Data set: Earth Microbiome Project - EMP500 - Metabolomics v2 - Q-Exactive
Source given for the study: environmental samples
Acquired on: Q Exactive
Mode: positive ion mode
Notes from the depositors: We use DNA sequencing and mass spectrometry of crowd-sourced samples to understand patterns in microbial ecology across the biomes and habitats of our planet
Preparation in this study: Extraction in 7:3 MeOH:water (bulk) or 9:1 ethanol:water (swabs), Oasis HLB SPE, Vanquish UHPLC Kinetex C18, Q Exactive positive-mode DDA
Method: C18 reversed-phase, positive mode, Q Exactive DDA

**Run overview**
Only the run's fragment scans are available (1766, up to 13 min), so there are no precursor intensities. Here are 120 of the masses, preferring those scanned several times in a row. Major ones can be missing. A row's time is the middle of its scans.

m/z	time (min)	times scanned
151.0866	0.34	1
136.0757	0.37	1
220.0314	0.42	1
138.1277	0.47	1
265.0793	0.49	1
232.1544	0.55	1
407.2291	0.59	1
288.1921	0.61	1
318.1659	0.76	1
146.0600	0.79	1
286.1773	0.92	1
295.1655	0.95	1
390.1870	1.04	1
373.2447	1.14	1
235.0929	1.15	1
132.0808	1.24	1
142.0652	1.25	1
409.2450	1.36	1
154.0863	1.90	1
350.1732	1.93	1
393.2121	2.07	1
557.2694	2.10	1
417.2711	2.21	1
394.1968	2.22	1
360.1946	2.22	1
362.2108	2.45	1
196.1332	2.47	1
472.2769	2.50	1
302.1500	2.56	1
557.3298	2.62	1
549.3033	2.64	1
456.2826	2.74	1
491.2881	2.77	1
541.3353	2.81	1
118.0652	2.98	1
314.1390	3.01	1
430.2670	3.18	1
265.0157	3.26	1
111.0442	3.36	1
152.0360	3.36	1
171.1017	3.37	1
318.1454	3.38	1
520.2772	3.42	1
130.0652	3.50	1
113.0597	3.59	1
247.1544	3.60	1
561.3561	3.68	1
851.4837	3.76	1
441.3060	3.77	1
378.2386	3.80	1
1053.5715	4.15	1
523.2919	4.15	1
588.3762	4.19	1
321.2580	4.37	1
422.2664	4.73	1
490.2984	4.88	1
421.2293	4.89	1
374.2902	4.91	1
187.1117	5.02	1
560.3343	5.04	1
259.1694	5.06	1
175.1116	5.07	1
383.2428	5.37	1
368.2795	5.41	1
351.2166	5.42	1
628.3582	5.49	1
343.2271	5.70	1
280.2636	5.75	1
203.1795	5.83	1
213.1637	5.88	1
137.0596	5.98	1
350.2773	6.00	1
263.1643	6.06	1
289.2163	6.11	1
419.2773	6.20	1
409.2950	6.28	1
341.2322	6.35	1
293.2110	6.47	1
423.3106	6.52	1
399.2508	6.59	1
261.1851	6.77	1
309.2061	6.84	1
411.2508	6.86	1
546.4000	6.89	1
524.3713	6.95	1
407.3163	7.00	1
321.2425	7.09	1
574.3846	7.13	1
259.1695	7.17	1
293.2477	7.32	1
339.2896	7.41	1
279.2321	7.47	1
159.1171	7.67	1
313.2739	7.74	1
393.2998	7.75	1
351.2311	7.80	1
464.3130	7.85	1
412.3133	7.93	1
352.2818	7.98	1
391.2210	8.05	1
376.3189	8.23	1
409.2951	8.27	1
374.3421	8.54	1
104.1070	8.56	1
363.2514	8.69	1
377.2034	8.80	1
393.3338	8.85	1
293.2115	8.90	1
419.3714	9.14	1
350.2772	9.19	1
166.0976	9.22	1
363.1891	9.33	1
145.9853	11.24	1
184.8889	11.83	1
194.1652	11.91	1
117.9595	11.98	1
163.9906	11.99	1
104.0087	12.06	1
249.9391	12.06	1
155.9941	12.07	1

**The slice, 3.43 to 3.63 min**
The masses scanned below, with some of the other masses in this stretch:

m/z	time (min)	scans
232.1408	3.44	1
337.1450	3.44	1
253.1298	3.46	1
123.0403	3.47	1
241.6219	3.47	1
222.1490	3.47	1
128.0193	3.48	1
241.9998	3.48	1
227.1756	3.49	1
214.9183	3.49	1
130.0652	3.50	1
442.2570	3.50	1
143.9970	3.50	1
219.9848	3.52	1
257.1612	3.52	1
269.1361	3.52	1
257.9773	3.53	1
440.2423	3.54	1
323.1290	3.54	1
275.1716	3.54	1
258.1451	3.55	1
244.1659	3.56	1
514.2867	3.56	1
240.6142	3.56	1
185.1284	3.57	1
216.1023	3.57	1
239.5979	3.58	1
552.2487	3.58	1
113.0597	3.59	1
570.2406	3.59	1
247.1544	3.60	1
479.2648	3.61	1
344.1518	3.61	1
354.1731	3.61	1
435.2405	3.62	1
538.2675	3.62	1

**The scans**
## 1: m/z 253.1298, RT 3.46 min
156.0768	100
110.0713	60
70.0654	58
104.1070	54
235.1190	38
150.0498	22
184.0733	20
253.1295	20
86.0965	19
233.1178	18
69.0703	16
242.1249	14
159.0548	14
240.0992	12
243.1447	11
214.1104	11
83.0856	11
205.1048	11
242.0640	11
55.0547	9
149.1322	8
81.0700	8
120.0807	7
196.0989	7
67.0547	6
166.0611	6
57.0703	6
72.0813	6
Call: Tentative composition C11H17N4O3+. Likely class: Carboxylic acids and derivatives.
Chance of each structure for C11H16N4O3 [M+H]+:
Pro-His, O=C(O)C(Cc1cnc[nH]1)NC(=O)C1CCCN1 0.19
O=C(CCN1CC1)NC(Cc1cnc[nH]1)C(=O)O (in silico) 0.06
Histidylproline, NC(Cc1c[nH]cn1)C(=O)N1CCCC1C(=O)O 0.06
something else 0.69
Fragment ions:
253.1295: C11H17N4O3+ precursor
235.1190: C11H15N4O2+
166.0611: C7H8N3O2+
159.0548: C9H7N2O+
156.0768: C6H10N3O2+
120.0807: C8H10N+
110.0713: C5H8N3+
104.1070: C5H14NO+
86.0965: C5H12N+
83.0856: C6H11+
81.0700: C6H9+
72.0813: C4H10N+
70.0654: C4H8N+
69.0703: C5H9+
67.0547: C5H7+
57.0703: C4H9+
55.0547: C4H7+

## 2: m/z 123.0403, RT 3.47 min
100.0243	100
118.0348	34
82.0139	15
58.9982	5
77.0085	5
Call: Probably not a sample metabolite as such: magnesium adduct ion, MgC4H7N2O+.

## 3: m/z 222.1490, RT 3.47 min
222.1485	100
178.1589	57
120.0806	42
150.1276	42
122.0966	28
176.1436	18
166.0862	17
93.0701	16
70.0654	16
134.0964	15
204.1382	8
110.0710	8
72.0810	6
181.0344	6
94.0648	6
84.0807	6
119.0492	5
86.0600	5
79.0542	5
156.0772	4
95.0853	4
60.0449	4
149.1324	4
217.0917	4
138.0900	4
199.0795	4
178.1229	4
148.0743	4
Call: Composition C13H20NO2+; not identified further.
Fragment ions:
222.1485: C13H20NO2+ precursor
204.1382: C13H18NO+
178.1589: C12H20N+
178.1229: C11H16NO+
176.1436: C12H18N+
166.0862: C9H12NO2+
150.1276: C10H16N+
149.1324: C11H17+
134.0964: C9H12N+
122.0966: C8H12N+
120.0806: C8H10N+
119.0492: C8H7O+
95.0853: C7H11+
94.0648: C6H8N+
93.0701: C7H9+
86.0600: C4H8NO+
84.0807: C5H10N+
79.0542: C6H7+
72.0810: C4H10N+
70.0654: C4H8N+
60.0449: C2H6NO+

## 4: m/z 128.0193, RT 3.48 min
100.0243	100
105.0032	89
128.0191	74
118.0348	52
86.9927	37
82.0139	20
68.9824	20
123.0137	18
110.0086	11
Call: Probably not a sample metabolite as such: magnesium adduct ion, MgC3H6NO3+.

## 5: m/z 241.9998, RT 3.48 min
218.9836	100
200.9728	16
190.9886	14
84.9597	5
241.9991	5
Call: Likely inorganic or metal-containing ion.

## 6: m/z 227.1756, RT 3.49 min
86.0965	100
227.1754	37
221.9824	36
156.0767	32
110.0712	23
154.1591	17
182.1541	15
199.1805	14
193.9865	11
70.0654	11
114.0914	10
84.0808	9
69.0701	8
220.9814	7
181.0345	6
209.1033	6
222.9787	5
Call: Composition C12H23N2O2+; not identified further. Likely class: Carboxylic acids and derivatives.
Chance of each structure:
Leucylleucine, CC(C)CC(N)C(=O)NC(CC(C)C)C(=O)O as [M+H-H2O]+ 0.26
Cyclo-(Leu-Ile), CCC(C)C1N=C(O)C(CC(C)C)N=C1O as [M+H]+ 0.10
Cyclo(L-leucyl-leucyl), CC(C)CC1NC(=O)C(CC(C)C)NC1=O as [M+H]+ 0.07
H-Ile-Leu-OH, CCC(C)C(N)C(=O)NC(CC(C)C)C(=O)O as [M+H-H2O]+ 0.04
something else 0.53
Fragment ions:
227.1754: C12H23N2O2+ precursor
199.1805: C11H23N2O+
182.1541: C11H20NO+
154.1591: C10H20N+
114.0914: C6H12NO+
86.0965: C5H12N+
84.0808: C5H10N+
70.0654: C4H8N+
69.0701: C5H9+

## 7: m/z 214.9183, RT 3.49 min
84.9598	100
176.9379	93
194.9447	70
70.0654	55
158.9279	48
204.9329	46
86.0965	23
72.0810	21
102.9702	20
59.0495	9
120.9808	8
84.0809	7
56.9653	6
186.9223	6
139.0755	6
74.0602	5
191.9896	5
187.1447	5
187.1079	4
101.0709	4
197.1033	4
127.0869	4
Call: Likely inorganic or metal-containing ion.

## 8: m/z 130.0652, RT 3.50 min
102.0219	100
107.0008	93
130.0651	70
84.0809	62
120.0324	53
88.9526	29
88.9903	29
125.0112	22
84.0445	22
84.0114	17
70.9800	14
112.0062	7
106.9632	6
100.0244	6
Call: Tentative composition C9H8N+. This scan alone may not settle the call. Much of the strong signal is not assigned to this ion.

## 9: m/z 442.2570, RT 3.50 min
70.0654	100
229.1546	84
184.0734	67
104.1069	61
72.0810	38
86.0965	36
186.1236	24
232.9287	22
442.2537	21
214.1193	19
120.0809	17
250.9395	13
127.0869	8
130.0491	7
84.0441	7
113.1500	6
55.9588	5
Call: Tentatively the lipid LPC 11:0;O (C19H40NO8P, [M+H]+). This scan alone may not settle the call.
Fragment ions:
442.2537: C19H41NO8P+ precursor
214.1193: C7H21NO4P+
184.0734: C5H15NO4P+
130.0491: C5H8NO3+
120.0809: C8H10N+
104.1069: C5H14NO+
86.0965: C5H12N+
84.0441: C4H6NO+
72.0810: C4H10N+
70.0654: C4H8N+

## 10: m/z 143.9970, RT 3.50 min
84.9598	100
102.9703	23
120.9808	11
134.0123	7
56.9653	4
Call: Probably not a sample metabolite as such: calcium adduct ion, CaC4H5N2Na+.

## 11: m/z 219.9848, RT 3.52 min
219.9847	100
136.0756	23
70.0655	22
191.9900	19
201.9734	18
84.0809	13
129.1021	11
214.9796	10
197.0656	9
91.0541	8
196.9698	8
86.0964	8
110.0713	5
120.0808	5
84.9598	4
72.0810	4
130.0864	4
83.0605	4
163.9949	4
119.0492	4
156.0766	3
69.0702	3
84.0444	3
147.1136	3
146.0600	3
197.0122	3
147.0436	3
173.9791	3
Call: Mass differences fit H2O to 201.9734, CO to 191.9900, CH2O2 to 173.9791. No confident formula. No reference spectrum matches.

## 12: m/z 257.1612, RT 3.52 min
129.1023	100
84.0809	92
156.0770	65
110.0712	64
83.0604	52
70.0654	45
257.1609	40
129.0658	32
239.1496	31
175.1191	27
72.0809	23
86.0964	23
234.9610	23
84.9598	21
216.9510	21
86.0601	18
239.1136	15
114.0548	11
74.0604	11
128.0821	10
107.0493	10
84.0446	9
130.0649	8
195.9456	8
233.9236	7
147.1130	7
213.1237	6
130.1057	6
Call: Composition C11H21N4O3+; not identified further. This ion alone may not settle the call.
Fragment ions:
257.1609: C11H21N4O3+ precursor
239.1496: C11H19N4O2+
213.1237: C10H17N2O3+
175.1191: C6H15N4O2+
156.0770: C6H10N3O2+
147.1130: C6H15N2O2+
130.0649: C9H8N+
129.1023: C6H13N2O+
129.0658: C5H9N2O2+
128.0821: C5H10N3O+
114.0548: C5H8NO2+
110.0712: C5H8N3+
107.0493: C7H7O+
86.0964: C5H12N+
86.0601: C4H8NO+
84.0809: C5H10N+
84.0446: C4H6NO+
83.0604: C4H7N2+
74.0604: C3H8NO+
72.0809: C4H10N+
70.0654: C4H8N+

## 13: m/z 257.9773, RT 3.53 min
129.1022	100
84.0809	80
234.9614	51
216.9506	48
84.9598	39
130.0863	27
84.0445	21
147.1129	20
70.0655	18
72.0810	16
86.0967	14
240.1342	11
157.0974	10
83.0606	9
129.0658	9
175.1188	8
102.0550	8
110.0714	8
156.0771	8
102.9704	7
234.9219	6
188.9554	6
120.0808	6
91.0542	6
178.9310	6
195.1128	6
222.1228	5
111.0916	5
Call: No confident formula. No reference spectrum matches.

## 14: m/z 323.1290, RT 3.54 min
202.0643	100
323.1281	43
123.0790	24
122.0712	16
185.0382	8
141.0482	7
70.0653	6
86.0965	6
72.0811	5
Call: Fragments with one fitting formula: 122.0712 C6H8N3+, 86.0965 C5H12N+, 70.0653 C4H8N+. No confident formula. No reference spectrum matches.

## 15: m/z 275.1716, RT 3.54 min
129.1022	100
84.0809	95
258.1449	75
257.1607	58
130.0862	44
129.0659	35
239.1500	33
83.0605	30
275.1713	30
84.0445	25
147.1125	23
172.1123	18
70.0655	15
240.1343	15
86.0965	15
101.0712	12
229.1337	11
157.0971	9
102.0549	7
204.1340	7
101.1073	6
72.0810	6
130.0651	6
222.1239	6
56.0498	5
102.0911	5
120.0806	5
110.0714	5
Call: [M+H]+ of C11H22N4O4; a weak lead is Gln-Lys, NCCCCC(NC(=O)C(N)CCC(N)=O)C(=O)O or something close to it. Likely class: Carboxylic acids and derivatives.
Fragment ions:
275.1713: C11H23N4O4+ precursor
258.1449: C11H20N3O4+
257.1607: C11H21N4O3+
240.1343: C11H18N3O3+
239.1500: C11H19N4O2+
222.1239: C11H16N3O2+
204.1340: C8H18N3O3+
157.0971: C7H13N2O2+
147.1125: C6H15N2O2+
130.0862: C6H12NO2+
130.0651: C9H8N+
129.1022: C6H13N2O+
129.0659: C5H9N2O2+
120.0806: C8H10N+
110.0714: C5H8N3+
102.0911: C5H12NO+
102.0549: C4H8NO2+
101.1073: C5H13N2+
101.0712: C4H9N2O+
86.0965: C5H12N+
84.0809: C5H10N+
84.0445: C4H6NO+
83.0605: C4H7N2+
72.0810: C4H10N+
70.0655: C4H8N+
56.0498: C3H6N+

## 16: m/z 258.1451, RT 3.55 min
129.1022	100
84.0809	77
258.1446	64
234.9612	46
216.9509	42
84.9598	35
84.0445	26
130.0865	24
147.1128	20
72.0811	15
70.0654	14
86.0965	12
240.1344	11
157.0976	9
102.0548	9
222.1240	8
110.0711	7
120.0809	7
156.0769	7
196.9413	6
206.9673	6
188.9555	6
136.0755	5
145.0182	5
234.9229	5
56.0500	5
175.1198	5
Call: Comes out with scan 15, and the two masses fit one molecule, C11H22N4O4, as [M+H]+ there and [M+H-NH3]+ here. The ion is then C11H20N3O4+.
Chance of each structure:
H-Glu-Lys-OH, NCCCCC(NC(=O)C(N)CCC(=O)O)C(=O)O as [M+H-H2O]+ 0.17
PyroGlu-Lys, NCCCCC(NC(=O)C1CCC(=O)N1)C(=O)O as [M+H]+ 0.05
something else 0.78
Fragment ions:
258.1446: C11H20N3O4+ precursor
240.1344: C11H18N3O3+
222.1240: C11H16N3O2+
157.0976: C7H13N2O2+
156.0769: C6H10N3O2+
147.1128: C6H15N2O2+
136.0755: C8H10NO+
130.0865: C6H12NO2+
129.1022: C6H13N2O+
120.0809: C8H10N+
110.0711: C5H8N3+
102.0548: C4H8NO2+
86.0965: C5H12N+
84.0809: C5H10N+
84.0445: C4H6NO+
72.0811: C4H10N+
70.0654: C4H8N+
56.0500: C3H6N+

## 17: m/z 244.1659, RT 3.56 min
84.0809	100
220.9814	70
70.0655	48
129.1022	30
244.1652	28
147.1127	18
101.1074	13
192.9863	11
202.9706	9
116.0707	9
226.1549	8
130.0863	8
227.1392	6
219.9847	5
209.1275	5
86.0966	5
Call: Composition C11H22N3O3+; not identified further. Likely class: Carboxylic acids and derivatives.
Fragment ions:
244.1652: C11H22N3O3+ precursor
227.1392: C11H19N2O3+
226.1549: C11H20N3O2+
209.1275: C11H17N2O2+
147.1127: C6H15N2O2+
130.0863: C6H12NO2+
129.1022: C6H13N2O+
116.0707: C5H10NO2+
101.1074: C5H13N2+
86.0966: C5H12N+
84.0809: C5H10N+
70.0655: C4H8N+

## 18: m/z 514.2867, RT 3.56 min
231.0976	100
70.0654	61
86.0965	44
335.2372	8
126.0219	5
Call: Ion C23H40N5O8+, likely [M+H]+ of C23H39N5O8; structure open.
Fragment ions:
231.0976: C9H15N2O5+
86.0965: C5H12N+
70.0654: C4H8N+

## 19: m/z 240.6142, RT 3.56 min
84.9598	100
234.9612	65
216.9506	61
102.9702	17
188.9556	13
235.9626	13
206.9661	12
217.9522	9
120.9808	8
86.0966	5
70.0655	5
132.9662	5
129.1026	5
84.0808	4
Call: Likely inorganic or metal-containing ion.

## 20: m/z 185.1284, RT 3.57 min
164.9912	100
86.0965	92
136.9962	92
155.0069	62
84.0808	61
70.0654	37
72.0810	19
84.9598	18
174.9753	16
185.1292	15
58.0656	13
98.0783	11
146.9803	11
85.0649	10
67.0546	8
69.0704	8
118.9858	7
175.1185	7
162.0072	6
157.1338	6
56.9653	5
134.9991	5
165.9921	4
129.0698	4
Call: Ion C9H17N2O2+, likely [M+H]+ of C9H16N2O2; structure open. Much of the strong signal is not assigned to this ion.

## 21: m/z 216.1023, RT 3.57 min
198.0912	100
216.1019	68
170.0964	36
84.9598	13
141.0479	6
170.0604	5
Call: Ion C13H14NO2+, likely [M+H]+ of C13H13NO2; structure open.
Fragment ions:
216.1019: C13H14NO2+ precursor
198.0912: C13H12NO+
170.0964: C12H12N+
170.0604: C11H8NO+

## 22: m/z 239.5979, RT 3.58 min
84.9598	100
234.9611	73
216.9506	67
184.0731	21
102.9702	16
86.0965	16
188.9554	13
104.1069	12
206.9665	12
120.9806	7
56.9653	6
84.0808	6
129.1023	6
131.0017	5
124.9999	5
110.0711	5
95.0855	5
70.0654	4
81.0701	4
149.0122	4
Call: No confident formula. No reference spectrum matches.

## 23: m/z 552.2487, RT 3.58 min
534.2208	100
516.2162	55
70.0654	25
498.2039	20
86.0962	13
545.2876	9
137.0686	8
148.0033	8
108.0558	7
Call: Fragments with one fitting formula: 108.0558 C5H6N3+, 86.0962 C5H12N+, 70.0654 C4H8N+. No confident formula. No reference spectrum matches.

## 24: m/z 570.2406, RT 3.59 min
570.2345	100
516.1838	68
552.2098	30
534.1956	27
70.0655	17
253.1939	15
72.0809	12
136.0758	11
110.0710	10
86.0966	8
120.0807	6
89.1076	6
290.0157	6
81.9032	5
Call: Fragments with one fitting formula: 136.0758 C8H10NO+, 120.0807 C8H10N+, 110.0710 C5H8N3+, 89.1076 C4H13N2+, 86.0966 C5H12N+, 72.0809 C4H10N+, 70.0655 C4H8N+. No confident formula. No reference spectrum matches.

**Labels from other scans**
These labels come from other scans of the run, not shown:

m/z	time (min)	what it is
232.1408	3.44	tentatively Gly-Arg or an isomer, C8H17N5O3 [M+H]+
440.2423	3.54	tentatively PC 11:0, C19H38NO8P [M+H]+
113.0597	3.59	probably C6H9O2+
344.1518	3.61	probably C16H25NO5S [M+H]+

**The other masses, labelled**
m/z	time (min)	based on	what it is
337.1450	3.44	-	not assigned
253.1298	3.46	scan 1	tentatively C11H17N4O3+
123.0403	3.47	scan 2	probably a magnesium adduct ion
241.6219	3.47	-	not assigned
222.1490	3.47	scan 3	C13H20NO2+
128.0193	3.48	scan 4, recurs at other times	probably a magnesium adduct ion (perhaps background, or a peak's tail)
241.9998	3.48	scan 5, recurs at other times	probably an inorganic or metal-containing ion (perhaps background, or a peak's tail)
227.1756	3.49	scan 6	C12H23N2O2+
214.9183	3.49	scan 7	probably an inorganic or metal-containing ion
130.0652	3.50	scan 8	tentatively C9H8N+ (the spectrum may be mixed)
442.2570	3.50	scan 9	tentatively LPC 11:0;O, C19H40NO8P [M+H]+
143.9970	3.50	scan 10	probably a calcium adduct ion
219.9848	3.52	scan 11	not assigned
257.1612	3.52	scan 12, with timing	probably [M+H-H2O]+ of the molecule that gives 275.1716 (tentatively Gln-Lys or an isomer)
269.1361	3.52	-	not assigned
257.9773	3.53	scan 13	not assigned
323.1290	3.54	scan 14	not assigned
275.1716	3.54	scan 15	tentatively Gln-Lys or an isomer, C11H22N4O4 [M+H]+
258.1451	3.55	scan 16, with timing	probably [M+H-NH3]+ of the molecule that gives 275.1716 (tentatively Gln-Lys or an isomer)
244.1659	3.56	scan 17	C11H22N3O3+
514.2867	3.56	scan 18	probably C23H39N5O8 [M+H]+
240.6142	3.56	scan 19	probably an inorganic or metal-containing ion
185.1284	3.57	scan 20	probably C9H16N2O2 [M+H]+ (the spectrum may be mixed)
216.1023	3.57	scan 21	probably C13H13NO2 [M+H]+
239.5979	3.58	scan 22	not assigned
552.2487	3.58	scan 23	not assigned
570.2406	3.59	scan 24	not assigned
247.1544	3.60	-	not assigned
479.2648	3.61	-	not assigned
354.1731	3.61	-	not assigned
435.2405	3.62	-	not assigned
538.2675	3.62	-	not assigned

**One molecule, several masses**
- At 3.54 min, 3 masses probably come from one molecule, tentatively Gln-Lys or an isomer (C11H22N4O4): 275.1716 [M+H]+, 257.1612 [M+H-H2O]+ and 258.1451 [M+H-NH3]+.